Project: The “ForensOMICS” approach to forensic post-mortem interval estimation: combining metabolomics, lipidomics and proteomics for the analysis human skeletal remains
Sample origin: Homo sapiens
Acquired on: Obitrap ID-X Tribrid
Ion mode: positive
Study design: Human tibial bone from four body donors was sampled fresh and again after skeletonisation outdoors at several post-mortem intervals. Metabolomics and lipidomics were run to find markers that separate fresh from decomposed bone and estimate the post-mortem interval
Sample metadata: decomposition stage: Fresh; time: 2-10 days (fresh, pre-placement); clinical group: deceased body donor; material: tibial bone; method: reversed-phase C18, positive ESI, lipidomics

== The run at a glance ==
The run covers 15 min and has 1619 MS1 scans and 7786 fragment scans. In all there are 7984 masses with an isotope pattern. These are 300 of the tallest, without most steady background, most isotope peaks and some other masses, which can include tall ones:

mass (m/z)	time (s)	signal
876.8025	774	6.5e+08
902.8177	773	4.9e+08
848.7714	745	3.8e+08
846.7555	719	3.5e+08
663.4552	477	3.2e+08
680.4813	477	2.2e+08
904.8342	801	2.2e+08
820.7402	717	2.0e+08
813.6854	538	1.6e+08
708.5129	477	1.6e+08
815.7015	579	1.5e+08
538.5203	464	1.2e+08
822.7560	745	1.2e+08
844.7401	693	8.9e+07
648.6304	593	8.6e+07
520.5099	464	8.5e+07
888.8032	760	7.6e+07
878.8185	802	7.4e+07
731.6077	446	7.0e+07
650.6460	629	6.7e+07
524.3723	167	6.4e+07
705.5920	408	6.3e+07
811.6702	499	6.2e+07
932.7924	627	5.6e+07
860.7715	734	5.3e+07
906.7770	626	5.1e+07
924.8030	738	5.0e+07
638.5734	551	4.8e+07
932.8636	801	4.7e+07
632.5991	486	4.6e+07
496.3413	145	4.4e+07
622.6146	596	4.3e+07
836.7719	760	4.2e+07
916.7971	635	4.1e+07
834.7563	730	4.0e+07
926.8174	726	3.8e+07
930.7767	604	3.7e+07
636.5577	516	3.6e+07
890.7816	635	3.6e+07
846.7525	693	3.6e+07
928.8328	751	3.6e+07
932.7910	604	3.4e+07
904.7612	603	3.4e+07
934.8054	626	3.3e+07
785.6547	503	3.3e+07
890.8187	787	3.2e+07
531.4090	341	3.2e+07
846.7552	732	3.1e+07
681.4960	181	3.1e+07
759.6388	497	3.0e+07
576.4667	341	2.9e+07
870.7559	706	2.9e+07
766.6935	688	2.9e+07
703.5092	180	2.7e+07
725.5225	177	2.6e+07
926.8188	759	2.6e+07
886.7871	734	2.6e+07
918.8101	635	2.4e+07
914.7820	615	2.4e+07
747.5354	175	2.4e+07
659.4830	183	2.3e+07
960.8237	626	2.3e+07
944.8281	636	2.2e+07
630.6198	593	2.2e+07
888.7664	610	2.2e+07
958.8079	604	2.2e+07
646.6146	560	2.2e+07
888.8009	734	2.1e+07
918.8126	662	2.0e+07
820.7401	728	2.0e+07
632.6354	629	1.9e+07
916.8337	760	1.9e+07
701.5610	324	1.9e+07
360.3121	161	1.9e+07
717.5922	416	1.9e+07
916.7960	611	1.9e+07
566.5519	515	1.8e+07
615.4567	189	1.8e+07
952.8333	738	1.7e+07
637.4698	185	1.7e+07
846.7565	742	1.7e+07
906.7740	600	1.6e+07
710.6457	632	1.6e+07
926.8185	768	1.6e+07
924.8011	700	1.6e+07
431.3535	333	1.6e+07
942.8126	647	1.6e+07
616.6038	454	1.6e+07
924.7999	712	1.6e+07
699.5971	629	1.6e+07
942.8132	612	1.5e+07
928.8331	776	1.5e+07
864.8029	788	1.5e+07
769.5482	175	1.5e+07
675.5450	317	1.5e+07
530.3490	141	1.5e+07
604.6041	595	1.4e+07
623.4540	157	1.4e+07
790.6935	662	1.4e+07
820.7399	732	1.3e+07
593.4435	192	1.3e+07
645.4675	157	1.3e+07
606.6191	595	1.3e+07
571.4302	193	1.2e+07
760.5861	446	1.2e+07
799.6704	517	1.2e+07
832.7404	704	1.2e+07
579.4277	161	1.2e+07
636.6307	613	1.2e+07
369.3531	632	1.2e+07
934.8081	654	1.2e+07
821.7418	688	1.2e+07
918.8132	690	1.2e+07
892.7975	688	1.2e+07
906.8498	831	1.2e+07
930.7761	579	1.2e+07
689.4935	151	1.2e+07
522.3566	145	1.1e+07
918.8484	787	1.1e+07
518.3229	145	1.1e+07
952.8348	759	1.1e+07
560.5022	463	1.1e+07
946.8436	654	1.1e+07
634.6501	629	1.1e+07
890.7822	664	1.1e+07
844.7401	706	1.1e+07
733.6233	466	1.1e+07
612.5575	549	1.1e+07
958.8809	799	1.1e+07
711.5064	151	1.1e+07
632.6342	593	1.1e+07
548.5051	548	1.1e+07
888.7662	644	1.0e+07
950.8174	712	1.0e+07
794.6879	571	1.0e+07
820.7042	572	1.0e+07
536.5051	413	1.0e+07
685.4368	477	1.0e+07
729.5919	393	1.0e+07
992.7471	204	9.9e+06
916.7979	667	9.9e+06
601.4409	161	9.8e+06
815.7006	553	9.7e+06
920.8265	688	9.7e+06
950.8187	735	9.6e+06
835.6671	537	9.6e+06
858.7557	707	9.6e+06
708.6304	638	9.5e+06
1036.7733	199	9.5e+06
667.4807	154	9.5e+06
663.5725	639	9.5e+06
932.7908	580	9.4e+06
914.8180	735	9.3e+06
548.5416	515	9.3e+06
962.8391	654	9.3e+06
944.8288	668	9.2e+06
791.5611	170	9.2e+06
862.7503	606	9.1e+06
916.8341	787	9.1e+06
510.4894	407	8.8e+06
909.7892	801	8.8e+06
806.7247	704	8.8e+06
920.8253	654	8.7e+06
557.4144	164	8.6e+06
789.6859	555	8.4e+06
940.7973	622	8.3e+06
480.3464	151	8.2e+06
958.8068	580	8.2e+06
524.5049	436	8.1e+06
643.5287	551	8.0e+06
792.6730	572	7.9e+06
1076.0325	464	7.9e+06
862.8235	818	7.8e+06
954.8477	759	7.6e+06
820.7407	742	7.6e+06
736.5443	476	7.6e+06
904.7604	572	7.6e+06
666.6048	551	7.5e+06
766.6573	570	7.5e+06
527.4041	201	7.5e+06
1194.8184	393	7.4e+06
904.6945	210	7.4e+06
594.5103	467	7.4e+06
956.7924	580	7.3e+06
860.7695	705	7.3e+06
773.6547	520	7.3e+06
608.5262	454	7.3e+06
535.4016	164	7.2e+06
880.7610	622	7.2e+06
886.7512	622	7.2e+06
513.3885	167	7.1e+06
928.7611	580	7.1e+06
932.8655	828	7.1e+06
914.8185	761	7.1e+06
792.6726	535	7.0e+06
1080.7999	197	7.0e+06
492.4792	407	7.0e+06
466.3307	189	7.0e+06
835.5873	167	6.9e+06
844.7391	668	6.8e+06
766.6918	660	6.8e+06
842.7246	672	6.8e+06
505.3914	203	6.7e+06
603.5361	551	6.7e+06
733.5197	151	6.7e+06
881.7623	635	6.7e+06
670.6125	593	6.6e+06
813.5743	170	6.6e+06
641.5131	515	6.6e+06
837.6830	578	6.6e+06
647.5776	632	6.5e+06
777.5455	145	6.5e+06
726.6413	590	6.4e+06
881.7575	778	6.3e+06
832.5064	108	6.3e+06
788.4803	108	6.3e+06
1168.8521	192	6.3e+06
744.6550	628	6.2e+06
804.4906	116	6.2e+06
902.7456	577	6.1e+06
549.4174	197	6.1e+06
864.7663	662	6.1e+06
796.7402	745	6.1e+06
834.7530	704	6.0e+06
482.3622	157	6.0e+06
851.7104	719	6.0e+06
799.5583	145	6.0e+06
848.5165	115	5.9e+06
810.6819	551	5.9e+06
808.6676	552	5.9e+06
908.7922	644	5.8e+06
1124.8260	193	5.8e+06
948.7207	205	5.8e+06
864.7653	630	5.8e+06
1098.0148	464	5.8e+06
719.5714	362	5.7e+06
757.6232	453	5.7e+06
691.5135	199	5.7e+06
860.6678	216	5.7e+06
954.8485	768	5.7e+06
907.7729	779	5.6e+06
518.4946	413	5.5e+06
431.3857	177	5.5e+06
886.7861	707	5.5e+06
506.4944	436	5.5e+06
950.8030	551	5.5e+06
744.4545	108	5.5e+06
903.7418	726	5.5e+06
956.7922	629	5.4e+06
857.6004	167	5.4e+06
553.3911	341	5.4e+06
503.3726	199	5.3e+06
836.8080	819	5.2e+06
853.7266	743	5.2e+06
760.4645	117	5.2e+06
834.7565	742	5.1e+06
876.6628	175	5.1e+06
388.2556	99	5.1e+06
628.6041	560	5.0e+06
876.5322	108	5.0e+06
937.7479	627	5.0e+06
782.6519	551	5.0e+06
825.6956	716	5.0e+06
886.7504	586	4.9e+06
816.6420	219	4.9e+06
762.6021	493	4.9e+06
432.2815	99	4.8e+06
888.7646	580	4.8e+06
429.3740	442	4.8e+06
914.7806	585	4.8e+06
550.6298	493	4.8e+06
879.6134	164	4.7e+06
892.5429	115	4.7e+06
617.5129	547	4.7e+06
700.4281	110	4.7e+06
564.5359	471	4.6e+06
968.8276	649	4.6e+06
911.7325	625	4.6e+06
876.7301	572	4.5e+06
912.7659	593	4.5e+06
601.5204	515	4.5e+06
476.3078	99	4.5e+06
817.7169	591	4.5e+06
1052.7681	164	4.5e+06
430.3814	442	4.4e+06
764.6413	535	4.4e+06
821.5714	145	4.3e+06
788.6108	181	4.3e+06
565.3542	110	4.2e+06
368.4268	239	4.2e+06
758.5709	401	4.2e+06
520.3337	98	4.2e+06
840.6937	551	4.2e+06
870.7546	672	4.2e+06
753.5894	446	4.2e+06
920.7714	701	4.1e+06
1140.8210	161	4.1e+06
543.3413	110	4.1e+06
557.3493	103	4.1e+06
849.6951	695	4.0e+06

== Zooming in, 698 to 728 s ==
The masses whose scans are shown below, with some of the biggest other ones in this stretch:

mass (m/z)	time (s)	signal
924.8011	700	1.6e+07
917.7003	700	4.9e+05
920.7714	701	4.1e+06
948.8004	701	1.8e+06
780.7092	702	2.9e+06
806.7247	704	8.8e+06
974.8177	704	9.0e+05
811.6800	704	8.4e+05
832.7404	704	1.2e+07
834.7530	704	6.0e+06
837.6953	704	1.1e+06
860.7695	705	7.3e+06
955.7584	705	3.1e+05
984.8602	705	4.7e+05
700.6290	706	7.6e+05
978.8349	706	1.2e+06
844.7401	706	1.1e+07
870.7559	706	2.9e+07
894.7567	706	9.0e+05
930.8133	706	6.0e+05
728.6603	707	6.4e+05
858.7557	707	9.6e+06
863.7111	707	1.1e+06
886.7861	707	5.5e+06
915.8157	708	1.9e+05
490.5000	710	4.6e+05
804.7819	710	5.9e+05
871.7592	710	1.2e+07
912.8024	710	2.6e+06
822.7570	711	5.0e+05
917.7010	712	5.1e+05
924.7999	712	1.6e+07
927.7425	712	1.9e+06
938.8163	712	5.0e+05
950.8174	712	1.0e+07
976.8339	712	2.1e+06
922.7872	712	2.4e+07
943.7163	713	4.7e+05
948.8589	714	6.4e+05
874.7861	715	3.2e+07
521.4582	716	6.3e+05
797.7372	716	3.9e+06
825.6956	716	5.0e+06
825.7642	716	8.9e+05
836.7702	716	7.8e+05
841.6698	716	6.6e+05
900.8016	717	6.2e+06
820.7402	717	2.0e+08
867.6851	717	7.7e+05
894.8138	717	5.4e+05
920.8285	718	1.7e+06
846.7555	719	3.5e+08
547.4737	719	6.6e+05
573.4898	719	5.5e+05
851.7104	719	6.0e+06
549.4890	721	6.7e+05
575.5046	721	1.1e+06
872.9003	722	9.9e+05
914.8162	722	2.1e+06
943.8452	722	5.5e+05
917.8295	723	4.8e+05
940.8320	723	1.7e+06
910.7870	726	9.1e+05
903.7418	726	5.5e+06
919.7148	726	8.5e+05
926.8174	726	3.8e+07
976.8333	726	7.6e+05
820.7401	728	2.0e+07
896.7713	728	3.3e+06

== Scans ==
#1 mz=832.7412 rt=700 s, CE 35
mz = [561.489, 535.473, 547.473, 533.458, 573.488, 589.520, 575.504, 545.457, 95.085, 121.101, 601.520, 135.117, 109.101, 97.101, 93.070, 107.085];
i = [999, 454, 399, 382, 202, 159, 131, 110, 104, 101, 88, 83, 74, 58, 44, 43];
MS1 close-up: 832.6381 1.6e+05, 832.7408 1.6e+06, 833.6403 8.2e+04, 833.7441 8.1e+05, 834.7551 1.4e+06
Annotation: [M+NH4]+ of TG 49:3, C52H94O6 (rule-based lipid annotation).
Annotated peaks:
- 93.070: C7H9+
- 95.085: C7H11+
- 97.101: C7H13+
- 107.085: C8H11+
- 109.101: C8H13+
- 121.101: C9H13+
- 135.117: C10H15+
- 533.458: C34H61O4+
- 535.473: C34H63O4+
- 545.457: C35H61O4+
- 547.473: C35H63O4+
- 561.489: C36H65O4+
- 573.488: C37H65O4+
- 575.504: C37H67O4+
- 589.520: C38H69O4+
- 601.520: C39H69O4+

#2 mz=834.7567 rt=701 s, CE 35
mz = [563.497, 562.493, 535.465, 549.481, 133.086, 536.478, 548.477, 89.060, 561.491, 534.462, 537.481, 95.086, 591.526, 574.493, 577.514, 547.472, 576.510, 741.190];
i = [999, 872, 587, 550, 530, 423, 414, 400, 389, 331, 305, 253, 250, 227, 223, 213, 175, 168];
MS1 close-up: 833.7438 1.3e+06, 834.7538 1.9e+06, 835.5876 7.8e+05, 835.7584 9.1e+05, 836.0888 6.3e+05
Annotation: Tentative composition C52H100NO6+.

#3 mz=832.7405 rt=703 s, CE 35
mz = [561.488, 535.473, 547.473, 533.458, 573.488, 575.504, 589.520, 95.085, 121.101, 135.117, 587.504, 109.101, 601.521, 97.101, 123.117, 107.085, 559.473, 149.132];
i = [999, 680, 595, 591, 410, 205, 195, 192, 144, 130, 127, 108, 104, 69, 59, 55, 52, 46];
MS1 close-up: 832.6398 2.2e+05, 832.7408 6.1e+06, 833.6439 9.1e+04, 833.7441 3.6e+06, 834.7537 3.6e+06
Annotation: Level 3: TG 49:3 | C52H94O6 | [M+NH4]+.
Annotated peaks:
- 95.085: C7H11+
- 97.101: C7H13+
- 107.085: C8H11+
- 109.101: C8H13+
- 121.101: C9H13+
- 123.117: C9H15+
- 135.117: C10H15+
- 149.132: C11H17+
- 533.458: C34H61O4+
- 535.473: C34H63O4+
- 547.473: C35H63O4+
- 559.473: C36H63O4+
- 561.488: C36H65O4+
- 573.488: C37H65O4+
- 575.504: C37H67O4+
- 587.504: C38H67O4+
- 589.520: C38H69O4+
- 601.521: C39H69O4+

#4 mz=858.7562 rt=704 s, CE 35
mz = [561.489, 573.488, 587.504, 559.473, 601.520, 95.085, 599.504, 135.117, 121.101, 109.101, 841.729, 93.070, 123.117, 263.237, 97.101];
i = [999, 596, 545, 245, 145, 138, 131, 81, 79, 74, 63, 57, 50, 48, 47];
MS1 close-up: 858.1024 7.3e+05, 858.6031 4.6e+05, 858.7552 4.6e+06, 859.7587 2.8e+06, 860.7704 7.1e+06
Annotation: triacylglycerol; TG 51:4; C54H96O6; [M+NH4]+.
Annotated peaks:
- 93.070: C7H9+
- 95.085: C7H11+
- 97.101: C7H13+
- 109.101: C8H13+
- 121.101: C9H13+
- 123.117: C9H15+
- 135.117: C10H15+
- 263.237: C18H31O+
- 559.473: C36H63O4+
- 561.489: C36H65O4+
- 573.488: C37H65O4+
- 587.504: C38H67O4+
- 599.504: C39H67O4+
- 601.520: C39H69O4+
- 841.729: C54H97O6+ (NH3 lost)

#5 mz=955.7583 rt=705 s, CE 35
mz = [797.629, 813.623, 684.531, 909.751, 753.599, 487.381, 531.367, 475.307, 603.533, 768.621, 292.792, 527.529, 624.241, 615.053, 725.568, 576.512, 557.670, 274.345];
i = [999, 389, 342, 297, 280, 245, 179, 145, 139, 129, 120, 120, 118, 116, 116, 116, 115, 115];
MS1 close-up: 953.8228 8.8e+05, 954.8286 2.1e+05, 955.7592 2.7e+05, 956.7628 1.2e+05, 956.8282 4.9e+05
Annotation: Neutral losses: CH2O2 to 909.751. No formula scored well. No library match.

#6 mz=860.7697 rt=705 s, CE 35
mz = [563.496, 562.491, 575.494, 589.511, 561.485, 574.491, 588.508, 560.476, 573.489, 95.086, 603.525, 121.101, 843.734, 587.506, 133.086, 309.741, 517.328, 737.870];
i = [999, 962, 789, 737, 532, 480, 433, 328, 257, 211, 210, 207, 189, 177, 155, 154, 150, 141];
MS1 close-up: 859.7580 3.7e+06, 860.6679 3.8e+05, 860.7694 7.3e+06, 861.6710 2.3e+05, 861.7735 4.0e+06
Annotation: Tentative composition C54H102NO6+.

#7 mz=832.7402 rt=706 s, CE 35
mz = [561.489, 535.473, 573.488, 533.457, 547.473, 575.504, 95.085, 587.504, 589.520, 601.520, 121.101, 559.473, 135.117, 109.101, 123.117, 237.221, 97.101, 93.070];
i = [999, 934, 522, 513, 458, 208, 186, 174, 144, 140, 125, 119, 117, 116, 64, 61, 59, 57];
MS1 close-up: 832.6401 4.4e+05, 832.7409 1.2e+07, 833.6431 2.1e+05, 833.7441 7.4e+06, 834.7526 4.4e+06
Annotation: [M+NH4]+ of TG 49:3, C52H94O6 (rule-based lipid annotation).
Annotated peaks:
- 93.070: C7H9+
- 95.085: C7H11+
- 97.101: C7H13+
- 109.101: C8H13+
- 121.101: C9H13+
- 123.117: C9H15+
- 135.117: C10H15+
- 237.221: C16H29O+
- 533.457: C34H61O4+
- 535.473: C34H63O4+
- 547.473: C35H63O4+
- 559.473: C36H63O4+
- 561.489: C36H65O4+
- 573.488: C37H65O4+
- 575.504: C37H67O4+
- 587.504: C38H67O4+
- 589.520: C38H69O4+
- 601.520: C39H69O4+

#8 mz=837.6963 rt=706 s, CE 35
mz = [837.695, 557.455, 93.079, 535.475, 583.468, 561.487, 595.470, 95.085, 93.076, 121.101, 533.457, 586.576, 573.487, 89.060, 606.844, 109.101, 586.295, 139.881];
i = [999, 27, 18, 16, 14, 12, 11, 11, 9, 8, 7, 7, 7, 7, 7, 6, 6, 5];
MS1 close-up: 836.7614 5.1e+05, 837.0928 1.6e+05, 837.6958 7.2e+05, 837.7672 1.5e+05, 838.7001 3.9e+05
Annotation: Elutes with scan 1, and the two masses fit one molecule, C52H94O6, as [M+NH4]+ there and [M+Na]+ here. That would make the ion C52H94NaO6+.
Annotated peaks:
- 95.085: C7H11+
- 109.101: C8H13+
- 121.101: C9H13+
- 533.457: C34H61O4+
- 583.468: C36H64NaO4+
- 595.470: C37H64NaO4+
- 837.695: precursor

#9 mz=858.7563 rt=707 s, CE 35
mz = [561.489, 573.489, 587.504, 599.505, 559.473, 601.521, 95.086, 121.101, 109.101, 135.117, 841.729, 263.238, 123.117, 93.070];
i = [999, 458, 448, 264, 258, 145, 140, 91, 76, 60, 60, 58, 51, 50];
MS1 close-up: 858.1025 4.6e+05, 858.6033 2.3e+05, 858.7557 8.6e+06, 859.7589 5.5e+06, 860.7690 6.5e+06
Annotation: Level 3: TG 51:4 | C54H96O6 | [M+NH4]+.
Annotated peaks:
- 93.070: C7H9+
- 95.086: C7H11+
- 109.101: C8H13+
- 121.101: C9H13+
- 123.117: C9H15+
- 135.117: C10H15+
- 263.238: C18H31O+
- 559.473: C36H63O4+
- 561.489: C36H65O4+
- 573.489: C37H65O4+
- 587.504: C38H67O4+
- 599.505: C39H67O4+
- 601.521: C39H69O4+
- 841.729: C54H97O6+ (NH3 lost)

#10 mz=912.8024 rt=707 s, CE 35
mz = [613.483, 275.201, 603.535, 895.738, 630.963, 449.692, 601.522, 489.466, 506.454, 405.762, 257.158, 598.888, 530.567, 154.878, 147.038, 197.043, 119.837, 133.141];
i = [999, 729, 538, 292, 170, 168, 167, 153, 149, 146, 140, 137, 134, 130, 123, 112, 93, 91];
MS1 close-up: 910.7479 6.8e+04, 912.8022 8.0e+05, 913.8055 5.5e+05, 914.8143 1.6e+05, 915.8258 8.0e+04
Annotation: Tentative composition C58H106NO6+.
Annotated peaks:
- 275.201: C18H27O2+
- 489.466: C33H61O2+
- 530.567: C37H72N+
- 601.522: C39H69O4+
- 603.535: C39H71O4+
- 613.483: C39H65O5+

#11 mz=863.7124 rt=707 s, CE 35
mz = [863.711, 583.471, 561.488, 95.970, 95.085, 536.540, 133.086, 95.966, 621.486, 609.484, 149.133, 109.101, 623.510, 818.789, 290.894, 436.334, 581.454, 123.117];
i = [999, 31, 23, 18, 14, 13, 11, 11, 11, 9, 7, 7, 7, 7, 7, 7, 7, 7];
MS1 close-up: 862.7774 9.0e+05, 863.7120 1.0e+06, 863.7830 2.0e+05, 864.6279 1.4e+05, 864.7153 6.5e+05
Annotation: Elutes with scan 4, and together they fit one molecule, C54H96O6, as [M+NH4]+ there and [M+Na]+ here. So this ion is probably C54H96NaO6+.
Annotated peaks:
- 95.085: C7H11+
- 109.101: C8H13+
- 123.117: C9H15+
- 149.133: C11H17+
- 436.334: C30H44O2+•
- 561.488: C36H65O4+
- 581.454: C36H62NaO4+
- 609.484: C38H66NaO4+
- 621.486: C39H66NaO4+
- 863.711: precursor

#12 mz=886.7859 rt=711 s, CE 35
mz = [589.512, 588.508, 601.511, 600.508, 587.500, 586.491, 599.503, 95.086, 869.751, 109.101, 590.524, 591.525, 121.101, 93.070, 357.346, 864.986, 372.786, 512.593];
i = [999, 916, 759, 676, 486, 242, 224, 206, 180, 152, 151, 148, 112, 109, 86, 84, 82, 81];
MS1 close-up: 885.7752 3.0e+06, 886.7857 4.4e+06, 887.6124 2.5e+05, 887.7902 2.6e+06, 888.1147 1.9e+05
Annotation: The ion is C56H104NO6+.

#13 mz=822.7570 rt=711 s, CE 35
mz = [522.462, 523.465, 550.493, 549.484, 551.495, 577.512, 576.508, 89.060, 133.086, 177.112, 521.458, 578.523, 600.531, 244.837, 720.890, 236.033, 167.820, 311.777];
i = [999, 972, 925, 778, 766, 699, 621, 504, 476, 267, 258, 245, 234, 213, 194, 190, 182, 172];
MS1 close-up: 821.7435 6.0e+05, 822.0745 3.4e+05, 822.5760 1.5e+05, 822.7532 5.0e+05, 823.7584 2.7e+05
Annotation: The ion is C51H100NO6+.

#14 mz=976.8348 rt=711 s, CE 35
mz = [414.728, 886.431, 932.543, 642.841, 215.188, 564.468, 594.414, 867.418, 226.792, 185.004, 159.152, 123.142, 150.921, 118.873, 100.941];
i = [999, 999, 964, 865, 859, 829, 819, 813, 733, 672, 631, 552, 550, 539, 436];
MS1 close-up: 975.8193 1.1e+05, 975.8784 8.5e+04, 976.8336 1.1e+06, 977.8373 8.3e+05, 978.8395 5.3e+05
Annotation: Tentative composition C63H110NO6+. Some main peaks are unassigned, so the spectrum may be mixed.

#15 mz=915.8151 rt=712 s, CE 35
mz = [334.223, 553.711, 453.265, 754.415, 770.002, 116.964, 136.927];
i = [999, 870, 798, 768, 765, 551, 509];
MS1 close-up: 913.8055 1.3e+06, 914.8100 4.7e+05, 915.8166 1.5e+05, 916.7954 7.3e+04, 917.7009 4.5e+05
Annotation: Tentative composition C57H107N2O6+. This ion alone may not settle the call.

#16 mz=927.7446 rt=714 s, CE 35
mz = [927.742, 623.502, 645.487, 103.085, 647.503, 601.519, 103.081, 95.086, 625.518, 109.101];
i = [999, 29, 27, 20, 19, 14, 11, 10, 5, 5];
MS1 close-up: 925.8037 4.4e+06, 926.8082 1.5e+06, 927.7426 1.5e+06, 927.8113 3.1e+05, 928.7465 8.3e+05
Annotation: Ion C59H100NaO6+, likely [M+Na]+ of C59H100O6; structure open. Confidence 0.90. Likely class: Glycerolipids.
Annotated peaks:
- 95.086: C7H11+
- 109.101: C8H13+
- 601.519: C39H69O4+
- 927.742: precursor

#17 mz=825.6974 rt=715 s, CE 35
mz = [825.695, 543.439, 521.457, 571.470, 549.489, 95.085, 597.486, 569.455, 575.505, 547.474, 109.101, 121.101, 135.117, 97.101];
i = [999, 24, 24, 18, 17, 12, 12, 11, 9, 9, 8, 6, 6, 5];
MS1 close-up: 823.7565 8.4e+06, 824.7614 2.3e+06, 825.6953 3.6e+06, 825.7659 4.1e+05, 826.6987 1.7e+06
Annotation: Ion C51H94NaO6+, likely [M+Na]+ of C51H94O6; structure open. Confidence 0.98.
Annotated peaks:
- 95.085: C7H11+
- 97.101: C7H13+
- 109.101: C8H13+
- 121.101: C9H13+
- 135.117: C10H15+
- 521.457: C33H61O4+
- 547.474: C35H63O4+
- 549.489: C35H65O4+
- 569.455: C35H62NaO4+
- 575.505: C37H67O4+
- 597.486: C37H66NaO4+
- 825.695: precursor

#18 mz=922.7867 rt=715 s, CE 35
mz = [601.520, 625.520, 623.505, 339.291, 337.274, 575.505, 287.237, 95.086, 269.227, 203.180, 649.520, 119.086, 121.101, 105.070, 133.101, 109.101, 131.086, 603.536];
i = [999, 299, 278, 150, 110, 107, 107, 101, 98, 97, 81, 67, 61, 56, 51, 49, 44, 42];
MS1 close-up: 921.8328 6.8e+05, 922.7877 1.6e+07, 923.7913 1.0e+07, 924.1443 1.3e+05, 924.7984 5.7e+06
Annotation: Appears at about the same time as scan 16, and together they fit one molecule, C59H100O6, as [M+Na]+ there and [M+NH4]+ here. Going by this scan only: Tentative composition C57H105NNaO6+. This ion alone may not settle the call. Confidence 0.76.
Annotated peaks:
- 95.086: C7H11+
- 105.070: C8H9+
- 109.101: C8H13+
- 119.086: C9H11+
- 121.101: C9H13+
- 131.086: C10H11+
- 203.180: C15H23+
- 269.227: C20H29+
- 287.237: C20H31O+
- 337.274: C21H37O3+
- 339.291: C21H39O3+
- 575.505: C37H67O4+
- 601.520: C39H69O4+
- 603.536: C39H71O4+
- 625.520: C41H69O4+

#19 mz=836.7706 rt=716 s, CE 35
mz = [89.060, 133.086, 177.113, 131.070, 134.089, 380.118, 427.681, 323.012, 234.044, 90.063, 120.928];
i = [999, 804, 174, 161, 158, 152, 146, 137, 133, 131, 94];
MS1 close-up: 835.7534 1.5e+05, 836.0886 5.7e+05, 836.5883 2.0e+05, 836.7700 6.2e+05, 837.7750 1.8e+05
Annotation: By mass alone: 89.060 C4H9O2+. No formula scored well. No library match.

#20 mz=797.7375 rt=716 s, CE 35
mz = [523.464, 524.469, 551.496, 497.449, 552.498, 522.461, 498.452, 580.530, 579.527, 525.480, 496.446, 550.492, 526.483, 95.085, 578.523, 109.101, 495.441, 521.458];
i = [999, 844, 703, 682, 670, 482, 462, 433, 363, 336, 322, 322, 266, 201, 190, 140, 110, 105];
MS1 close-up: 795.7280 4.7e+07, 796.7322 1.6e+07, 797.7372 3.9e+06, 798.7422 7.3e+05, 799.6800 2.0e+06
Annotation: By mass alone: 109.101 C8H13+, 95.085 C7H11+. No formula scored well. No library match.

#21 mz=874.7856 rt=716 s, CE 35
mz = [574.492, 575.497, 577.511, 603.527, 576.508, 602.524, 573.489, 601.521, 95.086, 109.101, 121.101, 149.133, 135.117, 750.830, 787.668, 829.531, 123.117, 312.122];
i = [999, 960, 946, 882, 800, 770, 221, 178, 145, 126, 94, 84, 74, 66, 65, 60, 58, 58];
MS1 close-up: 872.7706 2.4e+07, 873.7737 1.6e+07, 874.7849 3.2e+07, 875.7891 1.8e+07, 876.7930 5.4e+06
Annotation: The ion is C55H104NO6+.

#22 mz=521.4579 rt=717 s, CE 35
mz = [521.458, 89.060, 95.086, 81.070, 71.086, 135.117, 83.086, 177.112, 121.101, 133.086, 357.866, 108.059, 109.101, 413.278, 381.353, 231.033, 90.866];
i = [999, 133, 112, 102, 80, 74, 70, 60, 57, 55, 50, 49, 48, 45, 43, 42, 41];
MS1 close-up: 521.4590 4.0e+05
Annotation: Appears at about the same time as scan 17, whose fragments include this mass, so it may be a piece broken off in the ion source. From this scan alone: Ion C33H61O4+, likely [M+H-H2O]+ of C33H62O5; structure open. Confidence 0.91. Likely class: Glycerolipids. A better scan would help confirm this.
Annotated peaks:
- 71.086: C5H11+
- 81.070: C6H9+
- 83.086: C6H11+
- 95.086: C7H11+
- 109.101: C8H13+
- 121.101: C9H13+
- 135.117: C10H15+
- 521.458: precursor

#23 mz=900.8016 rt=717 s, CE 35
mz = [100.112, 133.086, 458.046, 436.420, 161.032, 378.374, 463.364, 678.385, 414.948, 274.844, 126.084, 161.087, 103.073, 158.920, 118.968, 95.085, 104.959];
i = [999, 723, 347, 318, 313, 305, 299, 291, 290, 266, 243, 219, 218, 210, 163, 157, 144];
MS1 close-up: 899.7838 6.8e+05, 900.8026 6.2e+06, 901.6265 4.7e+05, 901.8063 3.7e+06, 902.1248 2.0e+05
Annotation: The ion is C57H106NO6+. Confidence 0.92.
Annotated peaks:
- 95.085: C7H11+
- 100.112: C6H14N+
- 378.374: C25H48NO+
- 463.364: C28H49NO4+•

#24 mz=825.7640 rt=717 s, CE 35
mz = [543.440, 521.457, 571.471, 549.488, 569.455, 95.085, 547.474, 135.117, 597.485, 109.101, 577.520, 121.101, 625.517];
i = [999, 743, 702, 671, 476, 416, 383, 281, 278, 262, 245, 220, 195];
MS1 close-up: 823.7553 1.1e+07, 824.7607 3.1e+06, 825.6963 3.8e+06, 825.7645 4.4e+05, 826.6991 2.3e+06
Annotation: By mass alone: 135.117 C10H15+, 121.101 C9H13+, 109.101 C8H13+, 95.085 C7H11+. No formula scored well. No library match. The spectrum may be mixed.

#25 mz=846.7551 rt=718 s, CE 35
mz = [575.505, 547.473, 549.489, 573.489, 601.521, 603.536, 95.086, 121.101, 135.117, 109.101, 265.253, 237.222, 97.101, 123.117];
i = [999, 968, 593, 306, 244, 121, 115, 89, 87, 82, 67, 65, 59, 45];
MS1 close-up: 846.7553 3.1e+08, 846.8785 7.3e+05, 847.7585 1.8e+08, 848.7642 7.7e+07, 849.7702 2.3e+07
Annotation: [M+NH4]+ of TG 50:3, C53H96O6 (rule-based lipid annotation).
Annotated peaks:
- 95.086: C7H11+
- 97.101: C7H13+
- 109.101: C8H13+
- 121.101: C9H13+
- 123.117: C9H15+
- 135.117: C10H15+
- 237.222: C16H29O+
- 265.253: C18H33O+
- 547.473: C35H63O4+
- 549.489: C35H65O4+
- 573.489: C37H65O4+
- 575.505: C37H67O4+
- 601.521: C39H69O4+
- 603.536: C39H71O4+

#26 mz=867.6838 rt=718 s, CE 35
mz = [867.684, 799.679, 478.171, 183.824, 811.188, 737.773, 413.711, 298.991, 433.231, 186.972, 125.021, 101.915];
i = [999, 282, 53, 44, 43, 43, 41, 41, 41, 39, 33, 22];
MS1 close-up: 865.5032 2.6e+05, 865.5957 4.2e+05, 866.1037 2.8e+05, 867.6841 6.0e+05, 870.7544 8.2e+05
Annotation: Elutes with scan 25, and together they fit one molecule, C53H96O6, as [M+NH4]+ there and [M+K]+ here. That would make the ion C53H96KO6+.

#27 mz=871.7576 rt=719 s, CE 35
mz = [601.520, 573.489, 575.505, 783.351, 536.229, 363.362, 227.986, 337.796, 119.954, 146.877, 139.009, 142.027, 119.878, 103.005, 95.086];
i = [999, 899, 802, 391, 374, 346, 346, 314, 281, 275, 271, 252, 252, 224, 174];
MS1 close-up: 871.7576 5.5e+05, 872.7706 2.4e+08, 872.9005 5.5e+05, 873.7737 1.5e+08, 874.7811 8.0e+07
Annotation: Tentative composition C59H99O4+.
Annotated peaks:
- 95.086: C7H11+
- 142.027: C6H6O4+•
- 363.362: C25H47O+
- 573.489: C37H65O4+
- 575.505: C37H67O4+
- 601.520: C39H69O4+

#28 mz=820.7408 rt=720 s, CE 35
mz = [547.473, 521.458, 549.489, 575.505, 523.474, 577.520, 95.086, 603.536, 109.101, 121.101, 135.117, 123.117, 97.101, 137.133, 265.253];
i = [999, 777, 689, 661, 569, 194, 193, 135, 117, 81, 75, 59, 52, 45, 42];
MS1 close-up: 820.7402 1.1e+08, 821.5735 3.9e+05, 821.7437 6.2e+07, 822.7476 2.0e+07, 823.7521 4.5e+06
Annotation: Appears at about the same time as scan 17, and the two masses fit one molecule, C51H94O6, as [M+Na]+ there and [M+NH4]+ here. Lipid: TG 48:2 (C51H94O6, [M+NH4]+). Sum composition; the individual chains are not resolved.
Annotated peaks:
- 95.086: C7H11+
- 97.101: C7H13+
- 109.101: C8H13+
- 121.101: C9H13+
- 123.117: C9H15+
- 135.117: C10H15+
- 137.133: C10H17+
- 265.253: C18H33O+
- 521.458: C33H61O4+
- 523.474: C33H63O4+
- 547.473: C35H63O4+
- 549.489: C35H65O4+
- 575.505: C37H67O4+
- 577.520: C37H69O4+
- 603.536: C39H71O4+

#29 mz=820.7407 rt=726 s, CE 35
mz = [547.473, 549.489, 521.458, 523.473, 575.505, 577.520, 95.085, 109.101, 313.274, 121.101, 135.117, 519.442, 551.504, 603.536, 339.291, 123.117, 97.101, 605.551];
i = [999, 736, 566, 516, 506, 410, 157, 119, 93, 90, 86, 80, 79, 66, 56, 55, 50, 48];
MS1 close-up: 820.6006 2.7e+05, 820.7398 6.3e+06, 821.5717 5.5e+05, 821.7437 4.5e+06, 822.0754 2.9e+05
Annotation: Appears at about the same time as scan 17, and together they fit one molecule, C51H94O6, as [M+Na]+ there and [M+NH4]+ here. Lipid: TG 48:2 (C51H94O6, [M+NH4]+).
Annotated peaks:
- 95.085: C7H11+
- 97.101: C7H13+
- 109.101: C8H13+
- 121.101: C9H13+
- 123.117: C9H15+
- 135.117: C10H15+
- 313.274: C19H37O3+
- 339.291: C21H39O3+
- 519.442: C33H59O4+
- 521.458: C33H61O4+
- 523.473: C33H63O4+
- 547.473: C35H63O4+
- 549.489: C35H65O4+
- 551.504: C35H67O4+
- 575.505: C37H67O4+
- 577.520: C37H69O4+
- 603.536: C39H71O4+
- 605.551: C39H73O4+

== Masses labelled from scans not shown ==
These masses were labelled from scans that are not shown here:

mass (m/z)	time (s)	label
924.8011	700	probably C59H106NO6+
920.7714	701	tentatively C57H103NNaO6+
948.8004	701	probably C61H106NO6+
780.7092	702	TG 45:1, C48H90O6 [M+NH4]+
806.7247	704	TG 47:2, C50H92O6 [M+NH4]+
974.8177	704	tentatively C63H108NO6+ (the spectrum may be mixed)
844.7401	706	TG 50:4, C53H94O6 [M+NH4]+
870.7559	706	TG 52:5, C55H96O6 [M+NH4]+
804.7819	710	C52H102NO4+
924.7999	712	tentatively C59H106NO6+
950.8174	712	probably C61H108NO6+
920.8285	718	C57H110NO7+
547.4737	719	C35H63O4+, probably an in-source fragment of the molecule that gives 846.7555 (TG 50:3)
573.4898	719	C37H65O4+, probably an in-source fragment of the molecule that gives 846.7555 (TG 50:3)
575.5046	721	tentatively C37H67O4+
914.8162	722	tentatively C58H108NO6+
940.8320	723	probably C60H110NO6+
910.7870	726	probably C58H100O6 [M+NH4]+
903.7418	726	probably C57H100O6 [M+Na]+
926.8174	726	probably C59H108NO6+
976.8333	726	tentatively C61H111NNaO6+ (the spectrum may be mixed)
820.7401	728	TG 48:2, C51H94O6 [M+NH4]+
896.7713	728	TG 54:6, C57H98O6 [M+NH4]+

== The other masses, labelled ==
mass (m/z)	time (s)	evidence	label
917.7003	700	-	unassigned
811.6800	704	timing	probably [M+Na]+ of the molecule that gives 806.7247 (TG 47:2)
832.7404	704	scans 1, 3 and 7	TG 49:3, C52H94O6 [M+NH4]+
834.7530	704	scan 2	tentatively C52H100NO6+
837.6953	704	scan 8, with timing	probably [M+Na]+ of the molecule that gives 832.7404 (TG 49:3)
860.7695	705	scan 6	tentatively C54H102NO6+
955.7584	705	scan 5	unassigned
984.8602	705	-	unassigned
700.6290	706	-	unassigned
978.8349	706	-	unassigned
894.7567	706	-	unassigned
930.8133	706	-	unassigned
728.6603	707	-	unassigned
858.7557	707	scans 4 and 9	TG 51:4, C54H96O6 [M+NH4]+
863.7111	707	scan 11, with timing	probably [M+Na]+ of the molecule that gives 858.7557 (TG 51:4)
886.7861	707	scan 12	probably C56H104NO6+
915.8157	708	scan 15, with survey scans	probably an isotope peak of 912.8024, and not the ion that its scan alone suggests
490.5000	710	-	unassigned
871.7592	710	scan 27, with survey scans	probably an isotope peak of 870.7560, and not the ion that its scan alone suggests
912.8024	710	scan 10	tentatively C58H106NO6+
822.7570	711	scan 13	probably C51H100NO6+
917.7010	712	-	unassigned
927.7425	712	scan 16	probably C59H100O6 [M+Na]+
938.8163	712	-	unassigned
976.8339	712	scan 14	tentatively C63H110NO6+ (the spectrum may be mixed)
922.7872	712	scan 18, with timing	tentatively C57H105NNaO6+, though it may just be [M+NH4]+ of the molecule that gives 927.7425 (C59H100O6)
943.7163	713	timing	probably [M+K]+ of the molecule that gives 927.7425 (C59H100O6)
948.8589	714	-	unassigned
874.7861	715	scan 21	probably C55H104NO6+
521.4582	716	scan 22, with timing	C33H61O4+, probably an in-source fragment of the molecule that gives 820.7402 (TG 48:2)
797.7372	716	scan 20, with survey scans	probably an isotope peak of 794.7247
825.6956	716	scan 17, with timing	probably [M+Na]+ of the molecule that gives 820.7402 (TG 48:2)
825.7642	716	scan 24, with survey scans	probably an isotope peak of 820.7402
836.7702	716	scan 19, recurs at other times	unassigned (perhaps background, or a peak's tail)
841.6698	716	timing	probably [M+K]+ of the molecule that gives 820.7402 (TG 48:2)
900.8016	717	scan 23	C57H106NO6+
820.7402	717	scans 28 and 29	TG 48:2, C51H94O6 [M+NH4]+
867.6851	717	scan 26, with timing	probably [M+K]+ of the molecule that gives 846.7555 (TG 50:3)
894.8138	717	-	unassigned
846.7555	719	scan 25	TG 50:3, C53H96O6 [M+NH4]+
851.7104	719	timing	probably [M+Na]+ of the molecule that gives 846.7555 (TG 50:3)
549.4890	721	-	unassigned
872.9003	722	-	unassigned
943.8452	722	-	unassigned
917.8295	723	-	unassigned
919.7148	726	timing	probably [M+K]+ of the molecule that gives 903.7418 (C57H100O6)

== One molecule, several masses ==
- At 704 s, 2 masses probably come from one molecule, TG 47:2 (C50H92O6): 806.7247 [M+NH4]+ and 811.6800 [M+Na]+.
- At 704 s, 2 masses probably come from one molecule, TG 49:3 (C52H94O6): 832.7404 [M+NH4]+ and 837.6953 [M+Na]+.
- At 707 s, 2 masses probably come from one molecule, TG 51:4 (C54H96O6): 858.7557 [M+NH4]+ and 863.7111 [M+Na]+.
- At 712 s, 2 masses probably come from one molecule, C59H100O6: 927.7425 [M+Na]+ and 943.7163 [M+K]+.
- At 717 s, 4 masses probably come from one molecule, TG 48:2 (C51H94O6): 820.7402 [M+NH4]+, 825.6956 [M+Na]+, 841.6698 [M+K]+ and 521.4582 fragment.
- At 719 s, 5 masses probably come from one molecule, TG 50:3 (C53H96O6): 846.7555 [M+NH4]+, 851.7104 [M+Na]+, 867.6851 [M+K]+, 547.4737 fragment and 573.4898 fragment.
- At 726 s, 2 masses probably come from one molecule, C57H100O6: 903.7418 [M+Na]+ and 919.7148 [M+K]+.